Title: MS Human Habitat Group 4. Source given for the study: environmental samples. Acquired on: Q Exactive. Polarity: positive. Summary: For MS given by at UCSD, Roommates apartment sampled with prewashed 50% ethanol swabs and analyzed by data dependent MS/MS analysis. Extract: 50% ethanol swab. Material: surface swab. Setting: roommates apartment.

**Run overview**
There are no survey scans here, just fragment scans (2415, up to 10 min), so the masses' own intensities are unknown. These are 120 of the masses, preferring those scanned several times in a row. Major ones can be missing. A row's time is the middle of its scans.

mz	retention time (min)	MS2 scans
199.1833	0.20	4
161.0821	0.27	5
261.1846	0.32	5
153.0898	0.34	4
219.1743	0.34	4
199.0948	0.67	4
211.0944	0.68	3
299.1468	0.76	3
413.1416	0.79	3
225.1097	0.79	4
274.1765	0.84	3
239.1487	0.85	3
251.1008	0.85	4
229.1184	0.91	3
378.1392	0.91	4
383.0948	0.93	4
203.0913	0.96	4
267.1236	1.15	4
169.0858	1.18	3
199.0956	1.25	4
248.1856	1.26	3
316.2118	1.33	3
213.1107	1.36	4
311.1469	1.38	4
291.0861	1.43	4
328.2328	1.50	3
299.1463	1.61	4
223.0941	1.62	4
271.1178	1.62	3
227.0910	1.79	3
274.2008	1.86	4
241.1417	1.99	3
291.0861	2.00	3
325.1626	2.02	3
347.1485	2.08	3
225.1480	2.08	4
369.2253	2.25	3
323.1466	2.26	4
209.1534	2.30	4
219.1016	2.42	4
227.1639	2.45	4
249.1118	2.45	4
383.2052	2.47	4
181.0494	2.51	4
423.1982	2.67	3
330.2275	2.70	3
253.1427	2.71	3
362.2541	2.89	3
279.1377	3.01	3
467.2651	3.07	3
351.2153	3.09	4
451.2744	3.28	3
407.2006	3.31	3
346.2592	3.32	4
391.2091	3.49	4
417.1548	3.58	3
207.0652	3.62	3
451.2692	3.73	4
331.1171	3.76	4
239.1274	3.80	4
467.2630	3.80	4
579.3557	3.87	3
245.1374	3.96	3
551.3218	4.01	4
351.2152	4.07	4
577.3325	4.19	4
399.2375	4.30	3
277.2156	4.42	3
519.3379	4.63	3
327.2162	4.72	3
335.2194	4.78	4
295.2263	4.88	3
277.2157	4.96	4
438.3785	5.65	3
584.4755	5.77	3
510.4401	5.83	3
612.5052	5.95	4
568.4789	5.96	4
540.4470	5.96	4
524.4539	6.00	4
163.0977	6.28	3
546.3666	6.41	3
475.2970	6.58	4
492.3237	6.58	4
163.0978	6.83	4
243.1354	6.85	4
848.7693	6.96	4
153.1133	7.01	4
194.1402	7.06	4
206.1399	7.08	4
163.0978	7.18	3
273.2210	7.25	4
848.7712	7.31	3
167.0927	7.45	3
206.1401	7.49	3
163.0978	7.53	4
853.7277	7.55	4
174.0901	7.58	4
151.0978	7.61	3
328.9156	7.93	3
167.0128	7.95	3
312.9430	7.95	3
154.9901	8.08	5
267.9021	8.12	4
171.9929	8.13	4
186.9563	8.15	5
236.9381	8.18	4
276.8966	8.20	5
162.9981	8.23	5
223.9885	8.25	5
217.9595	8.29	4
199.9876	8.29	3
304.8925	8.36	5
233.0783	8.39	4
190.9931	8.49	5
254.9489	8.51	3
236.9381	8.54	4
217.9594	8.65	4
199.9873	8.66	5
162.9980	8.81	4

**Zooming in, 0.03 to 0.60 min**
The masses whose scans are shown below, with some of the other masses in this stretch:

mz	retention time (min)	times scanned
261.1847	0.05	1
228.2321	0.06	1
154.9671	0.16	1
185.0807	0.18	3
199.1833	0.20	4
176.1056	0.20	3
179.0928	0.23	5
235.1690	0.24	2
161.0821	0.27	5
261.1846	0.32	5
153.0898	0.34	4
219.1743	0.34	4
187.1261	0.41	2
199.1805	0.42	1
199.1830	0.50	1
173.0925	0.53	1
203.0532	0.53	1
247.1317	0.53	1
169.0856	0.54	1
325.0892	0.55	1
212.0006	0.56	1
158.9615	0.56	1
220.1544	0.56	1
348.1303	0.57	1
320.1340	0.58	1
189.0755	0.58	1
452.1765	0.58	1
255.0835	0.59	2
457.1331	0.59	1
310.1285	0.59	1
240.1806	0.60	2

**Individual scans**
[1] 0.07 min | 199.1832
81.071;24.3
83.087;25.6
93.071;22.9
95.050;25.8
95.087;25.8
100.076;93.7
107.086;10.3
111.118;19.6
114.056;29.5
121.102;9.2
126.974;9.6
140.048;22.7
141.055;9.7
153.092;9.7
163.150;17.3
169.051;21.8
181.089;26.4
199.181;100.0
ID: Formula: undetermined. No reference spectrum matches.

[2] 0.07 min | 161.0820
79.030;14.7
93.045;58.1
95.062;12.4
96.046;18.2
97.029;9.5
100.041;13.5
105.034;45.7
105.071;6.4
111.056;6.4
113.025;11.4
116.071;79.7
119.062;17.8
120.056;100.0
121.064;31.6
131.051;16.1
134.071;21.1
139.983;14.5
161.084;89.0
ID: Precursor loses HCN to 134.071. Small ions: 134.071 C7H8N3+, 121.064 C8H9O+, 120.056 C6H6N3+, 93.045 C5H5N2+. Formula: undetermined. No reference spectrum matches.

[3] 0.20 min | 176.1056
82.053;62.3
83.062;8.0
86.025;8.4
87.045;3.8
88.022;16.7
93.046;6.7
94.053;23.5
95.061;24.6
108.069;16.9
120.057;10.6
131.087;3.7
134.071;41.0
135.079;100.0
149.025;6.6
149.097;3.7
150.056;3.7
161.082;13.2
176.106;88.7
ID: Small ions: 161.082 C8H9N4+, 134.071 C7H8N3+. Formula: undetermined. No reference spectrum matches.

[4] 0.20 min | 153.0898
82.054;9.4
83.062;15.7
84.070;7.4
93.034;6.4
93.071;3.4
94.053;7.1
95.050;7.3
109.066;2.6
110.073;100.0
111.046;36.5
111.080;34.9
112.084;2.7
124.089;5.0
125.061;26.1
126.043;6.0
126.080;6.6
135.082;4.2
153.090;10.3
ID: Ion C9H13O2+, likely [M+H]+ of C9H12O2; structure open.
Ranked candidates for C9H12O2 [M+H]+: 3,5-Dimethoxytoluene, COc1cc(C)cc(OC)c1 (18%); Trimethylhydroquinone, Cc1cc(O)c(C)c(C)c1O (7%); 4-methyl-2-propylcyclopent-4-ene-1,3-dione, CCCC1C(=O)C=C(C)C1=O (7%); 1-(5-methoxycyclohexa-1,4-dien-1-yl)ethanone, COC1=CCC=C(C(C)=O)C1 (5%); other (63%)
Fragment ions: m/z 93.034 C6H5O+; m/z 95.050 C6H7O+; m/z 111.080 C7H11O+; m/z 153.090 C9H13O2+ precursor

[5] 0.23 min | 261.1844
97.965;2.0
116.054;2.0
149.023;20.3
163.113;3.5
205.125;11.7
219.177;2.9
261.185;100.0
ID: Ion formula probably C17H25O2+. This spectrum alone may not be enough to confirm it.

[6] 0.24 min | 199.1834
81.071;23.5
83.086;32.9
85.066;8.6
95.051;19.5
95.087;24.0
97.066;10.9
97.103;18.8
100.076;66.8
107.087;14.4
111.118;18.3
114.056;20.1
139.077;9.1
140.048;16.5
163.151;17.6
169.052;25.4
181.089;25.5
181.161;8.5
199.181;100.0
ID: Formula: undetermined. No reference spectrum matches.

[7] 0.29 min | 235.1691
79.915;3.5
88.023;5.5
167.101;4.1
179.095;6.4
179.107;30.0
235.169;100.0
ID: Ion C15H23O2+, likely [M+H]+ of C15H22O2; structure open.
Fragment ions: m/z 179.107 C11H15O2+; m/z 235.169 C15H23O2+ precursor

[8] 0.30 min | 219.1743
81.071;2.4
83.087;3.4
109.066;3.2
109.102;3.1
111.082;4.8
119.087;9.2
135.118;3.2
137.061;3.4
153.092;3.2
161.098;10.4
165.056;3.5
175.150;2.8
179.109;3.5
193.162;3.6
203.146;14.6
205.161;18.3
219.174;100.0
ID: Ion formula probably C15H23O+.

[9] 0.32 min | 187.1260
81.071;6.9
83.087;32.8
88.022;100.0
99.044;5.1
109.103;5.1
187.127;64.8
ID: Tentatively 3-cyclohexyl-1,1-dimethylthiourea, CN(C)C(=S)NC1CCCCC1 (C9H18N2S, [M+H]+).
Ranked candidates for C9H18N2S [M+H]+: 3-cyclohexyl-1,1-dimethylthiourea, CN(C)C(=S)NC1CCCCC1 (65%); other (35%)
Fragment ions: m/z 88.022 C3H6NS+; m/z 187.127 C9H19N2S+ precursor

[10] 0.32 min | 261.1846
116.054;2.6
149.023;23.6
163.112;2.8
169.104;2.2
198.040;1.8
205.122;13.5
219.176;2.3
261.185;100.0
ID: Ion formula probably C17H25O2+. This spectrum alone may not be enough to confirm it.

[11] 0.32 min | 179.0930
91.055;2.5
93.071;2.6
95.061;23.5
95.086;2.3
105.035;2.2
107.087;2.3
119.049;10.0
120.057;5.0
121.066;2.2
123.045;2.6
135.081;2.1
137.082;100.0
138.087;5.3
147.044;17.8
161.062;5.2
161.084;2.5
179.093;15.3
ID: Ion formula probably C8H11N4O+. A better scan would help confirm this.
Fragment ions: m/z 95.061 C5H7N2+; m/z 137.082 C6H9N4+; m/z 179.093 C8H11N4O+ precursor

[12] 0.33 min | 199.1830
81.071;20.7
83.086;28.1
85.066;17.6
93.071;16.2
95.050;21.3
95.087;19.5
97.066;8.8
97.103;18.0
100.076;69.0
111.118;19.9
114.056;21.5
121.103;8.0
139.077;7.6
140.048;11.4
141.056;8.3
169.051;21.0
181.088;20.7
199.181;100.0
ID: Formula: undetermined. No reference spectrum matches.

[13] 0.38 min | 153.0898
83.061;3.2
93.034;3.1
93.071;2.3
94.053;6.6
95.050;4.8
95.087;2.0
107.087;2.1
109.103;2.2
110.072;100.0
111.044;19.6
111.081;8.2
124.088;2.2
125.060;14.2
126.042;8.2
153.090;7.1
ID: Ion C9H13O2+, likely [M+H]+ of C9H12O2; structure open.

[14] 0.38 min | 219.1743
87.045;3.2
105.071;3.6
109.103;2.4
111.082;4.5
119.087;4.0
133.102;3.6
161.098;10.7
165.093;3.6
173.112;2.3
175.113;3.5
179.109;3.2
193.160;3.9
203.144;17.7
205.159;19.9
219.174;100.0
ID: Ion formula probably C15H23O+.

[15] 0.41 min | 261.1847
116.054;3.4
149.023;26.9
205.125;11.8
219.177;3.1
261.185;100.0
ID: Ion formula probably C17H25O2+. This spectrum alone may not be enough to confirm it.

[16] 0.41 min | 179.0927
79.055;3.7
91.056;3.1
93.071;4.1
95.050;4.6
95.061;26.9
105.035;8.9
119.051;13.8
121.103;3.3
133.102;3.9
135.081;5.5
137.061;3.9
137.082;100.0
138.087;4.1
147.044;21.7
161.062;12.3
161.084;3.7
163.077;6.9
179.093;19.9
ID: Ion formula probably C8H11N4O+. A better scan would help confirm this.
Fragment ions: m/z 95.061 C5H7N2+; m/z 137.082 C6H9N4+; m/z 179.093 C8H11N4O+ precursor

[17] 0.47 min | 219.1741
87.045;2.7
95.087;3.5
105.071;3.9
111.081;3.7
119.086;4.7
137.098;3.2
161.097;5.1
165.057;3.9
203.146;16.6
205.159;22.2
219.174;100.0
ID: Ion formula probably C15H23O+.

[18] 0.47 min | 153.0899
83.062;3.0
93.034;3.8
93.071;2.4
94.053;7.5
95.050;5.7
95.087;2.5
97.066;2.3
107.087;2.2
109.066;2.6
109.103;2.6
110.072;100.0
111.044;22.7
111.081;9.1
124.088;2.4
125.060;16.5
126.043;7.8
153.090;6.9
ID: Ion C9H13O2+, likely [M+H]+ of C9H12O2; structure open.

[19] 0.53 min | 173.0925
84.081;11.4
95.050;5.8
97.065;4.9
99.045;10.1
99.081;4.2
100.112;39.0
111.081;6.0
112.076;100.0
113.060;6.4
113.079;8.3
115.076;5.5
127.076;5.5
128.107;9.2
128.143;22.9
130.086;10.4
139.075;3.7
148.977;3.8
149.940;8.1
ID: Ion C7H13N2O3+, likely [M+H]+ of C7H12N2O3; structure open.
Fragment ions: m/z 84.081 C5H10N+; m/z 95.050 C6H7O+; m/z 97.065 C6H9O+; m/z 99.045 C5H7O2+; m/z 99.081 C6H11O+; m/z 112.076 C6H10NO+; m/z 113.060 C6H9O2+; m/z 115.076 C6H11O2+; m/z 130.086 C6H12NO2+

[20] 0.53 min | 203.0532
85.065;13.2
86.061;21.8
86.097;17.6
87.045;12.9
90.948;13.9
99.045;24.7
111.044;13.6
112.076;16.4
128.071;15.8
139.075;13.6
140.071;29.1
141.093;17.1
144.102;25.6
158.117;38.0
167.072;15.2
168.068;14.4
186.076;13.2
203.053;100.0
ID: Ion formula probably C7H8N4NaO2+. Another ion of the same compound would help confirm this. Much of the strong signal is not assigned to this ion.

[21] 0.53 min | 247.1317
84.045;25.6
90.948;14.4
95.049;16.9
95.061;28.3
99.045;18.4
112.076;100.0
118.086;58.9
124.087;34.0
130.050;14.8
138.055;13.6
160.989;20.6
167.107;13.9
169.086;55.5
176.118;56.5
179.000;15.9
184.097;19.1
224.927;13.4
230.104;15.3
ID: Precursor loses C6H6 to 169.086. Small ions: 124.087 C6H10N3+, 112.076 C6H10NO+, 99.045 C5H7O2+, 95.061 C5H7N2+, 95.049 C6H7O+, 84.045 C4H6NO+. Commonly read as 84.045 (glutamate or glutamine fragment), though other structures fit. Formula: undetermined. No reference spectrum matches.

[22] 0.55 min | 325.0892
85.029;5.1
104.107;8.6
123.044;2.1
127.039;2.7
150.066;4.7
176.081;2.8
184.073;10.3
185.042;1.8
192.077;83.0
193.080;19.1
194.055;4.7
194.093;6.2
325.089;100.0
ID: Ion formula probably C13H18NaO8+.
Fragment ions: m/z 85.029 C4H5O2+; m/z 325.089 C13H18NaO8+ precursor

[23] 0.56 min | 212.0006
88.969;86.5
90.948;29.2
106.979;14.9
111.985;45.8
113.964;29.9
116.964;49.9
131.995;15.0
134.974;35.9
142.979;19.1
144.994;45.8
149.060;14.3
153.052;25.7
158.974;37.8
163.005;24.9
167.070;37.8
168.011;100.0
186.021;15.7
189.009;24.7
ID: Likely iron adduct ion: FeC7H10NO3+.

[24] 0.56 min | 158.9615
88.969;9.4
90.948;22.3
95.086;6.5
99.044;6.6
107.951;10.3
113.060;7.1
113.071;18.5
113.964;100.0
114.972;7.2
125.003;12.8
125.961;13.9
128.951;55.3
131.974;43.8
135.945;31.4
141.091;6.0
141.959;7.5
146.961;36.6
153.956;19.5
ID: Reads as salt cluster ion.

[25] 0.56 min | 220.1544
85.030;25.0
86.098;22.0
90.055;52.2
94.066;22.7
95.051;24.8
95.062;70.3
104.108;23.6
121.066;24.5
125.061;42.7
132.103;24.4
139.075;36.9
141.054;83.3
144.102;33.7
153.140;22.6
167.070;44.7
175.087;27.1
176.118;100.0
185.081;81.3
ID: Composition C10H22NO4+; not identified further. Another ion of the same compound would help confirm this. Much of the strong signal is not assigned to this ion.

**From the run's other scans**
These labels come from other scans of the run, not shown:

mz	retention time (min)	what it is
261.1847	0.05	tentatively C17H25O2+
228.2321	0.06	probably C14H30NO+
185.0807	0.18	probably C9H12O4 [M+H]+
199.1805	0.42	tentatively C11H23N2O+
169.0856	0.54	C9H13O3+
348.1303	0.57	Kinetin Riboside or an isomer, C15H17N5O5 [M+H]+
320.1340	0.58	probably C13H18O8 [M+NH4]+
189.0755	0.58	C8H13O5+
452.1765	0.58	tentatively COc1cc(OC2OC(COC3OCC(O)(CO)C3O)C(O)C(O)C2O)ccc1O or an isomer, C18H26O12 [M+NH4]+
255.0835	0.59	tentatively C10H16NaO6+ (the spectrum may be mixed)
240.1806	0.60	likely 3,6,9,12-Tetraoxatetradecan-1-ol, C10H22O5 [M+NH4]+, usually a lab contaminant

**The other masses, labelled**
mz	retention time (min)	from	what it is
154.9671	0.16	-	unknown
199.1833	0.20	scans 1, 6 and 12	unknown
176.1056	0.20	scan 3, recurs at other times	unknown (perhaps background, or a peak's tail)
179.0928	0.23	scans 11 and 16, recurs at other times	tentatively C8H11N4O+ (perhaps background, or a peak's tail)
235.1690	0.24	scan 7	probably C15H22O2 [M+H]+
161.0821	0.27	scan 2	unknown
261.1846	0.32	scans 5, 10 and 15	tentatively C17H25O2+
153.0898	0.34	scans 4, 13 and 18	probably C9H12O2 [M+H]+
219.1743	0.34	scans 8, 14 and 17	tentatively C15H23O+
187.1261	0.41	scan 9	tentatively 3-cyclohexyl-1,1-dimethylthiourea, C9H18N2S [M+H]+
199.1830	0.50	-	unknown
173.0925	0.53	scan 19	probably C7H12N2O3 [M+H]+
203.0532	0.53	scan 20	tentatively C7H8N4NaO2+ (the spectrum may be mixed)
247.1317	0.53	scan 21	unknown
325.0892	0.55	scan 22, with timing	probably [M+Na]+ of the molecule that gives 320.1340 (C13H18O8)
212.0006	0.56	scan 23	probably an iron adduct ion
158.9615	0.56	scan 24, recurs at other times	probably a salt cluster ion (perhaps background, or a peak's tail)
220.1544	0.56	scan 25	probably C10H22NO4+ (the spectrum may be mixed)
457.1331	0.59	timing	probably [M+Na]+ of the molecule that gives 452.1765 (C18H26O12)
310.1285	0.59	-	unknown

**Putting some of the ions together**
- At 0.58 min, 2 masses probably come from one molecule, C13H18O8: 320.1340 [M+NH4]+ and 325.0892 [M+Na]+.
- At 0.58 min, 2 masses probably come from one molecule, tentatively COc1cc(OC2OC(COC3OCC(O)(CO)C3O)C(O)C(O)C2O)ccc1O or an isomer (C18H26O12): 452.1765 [M+NH4]+ and 457.1331 [M+Na]+.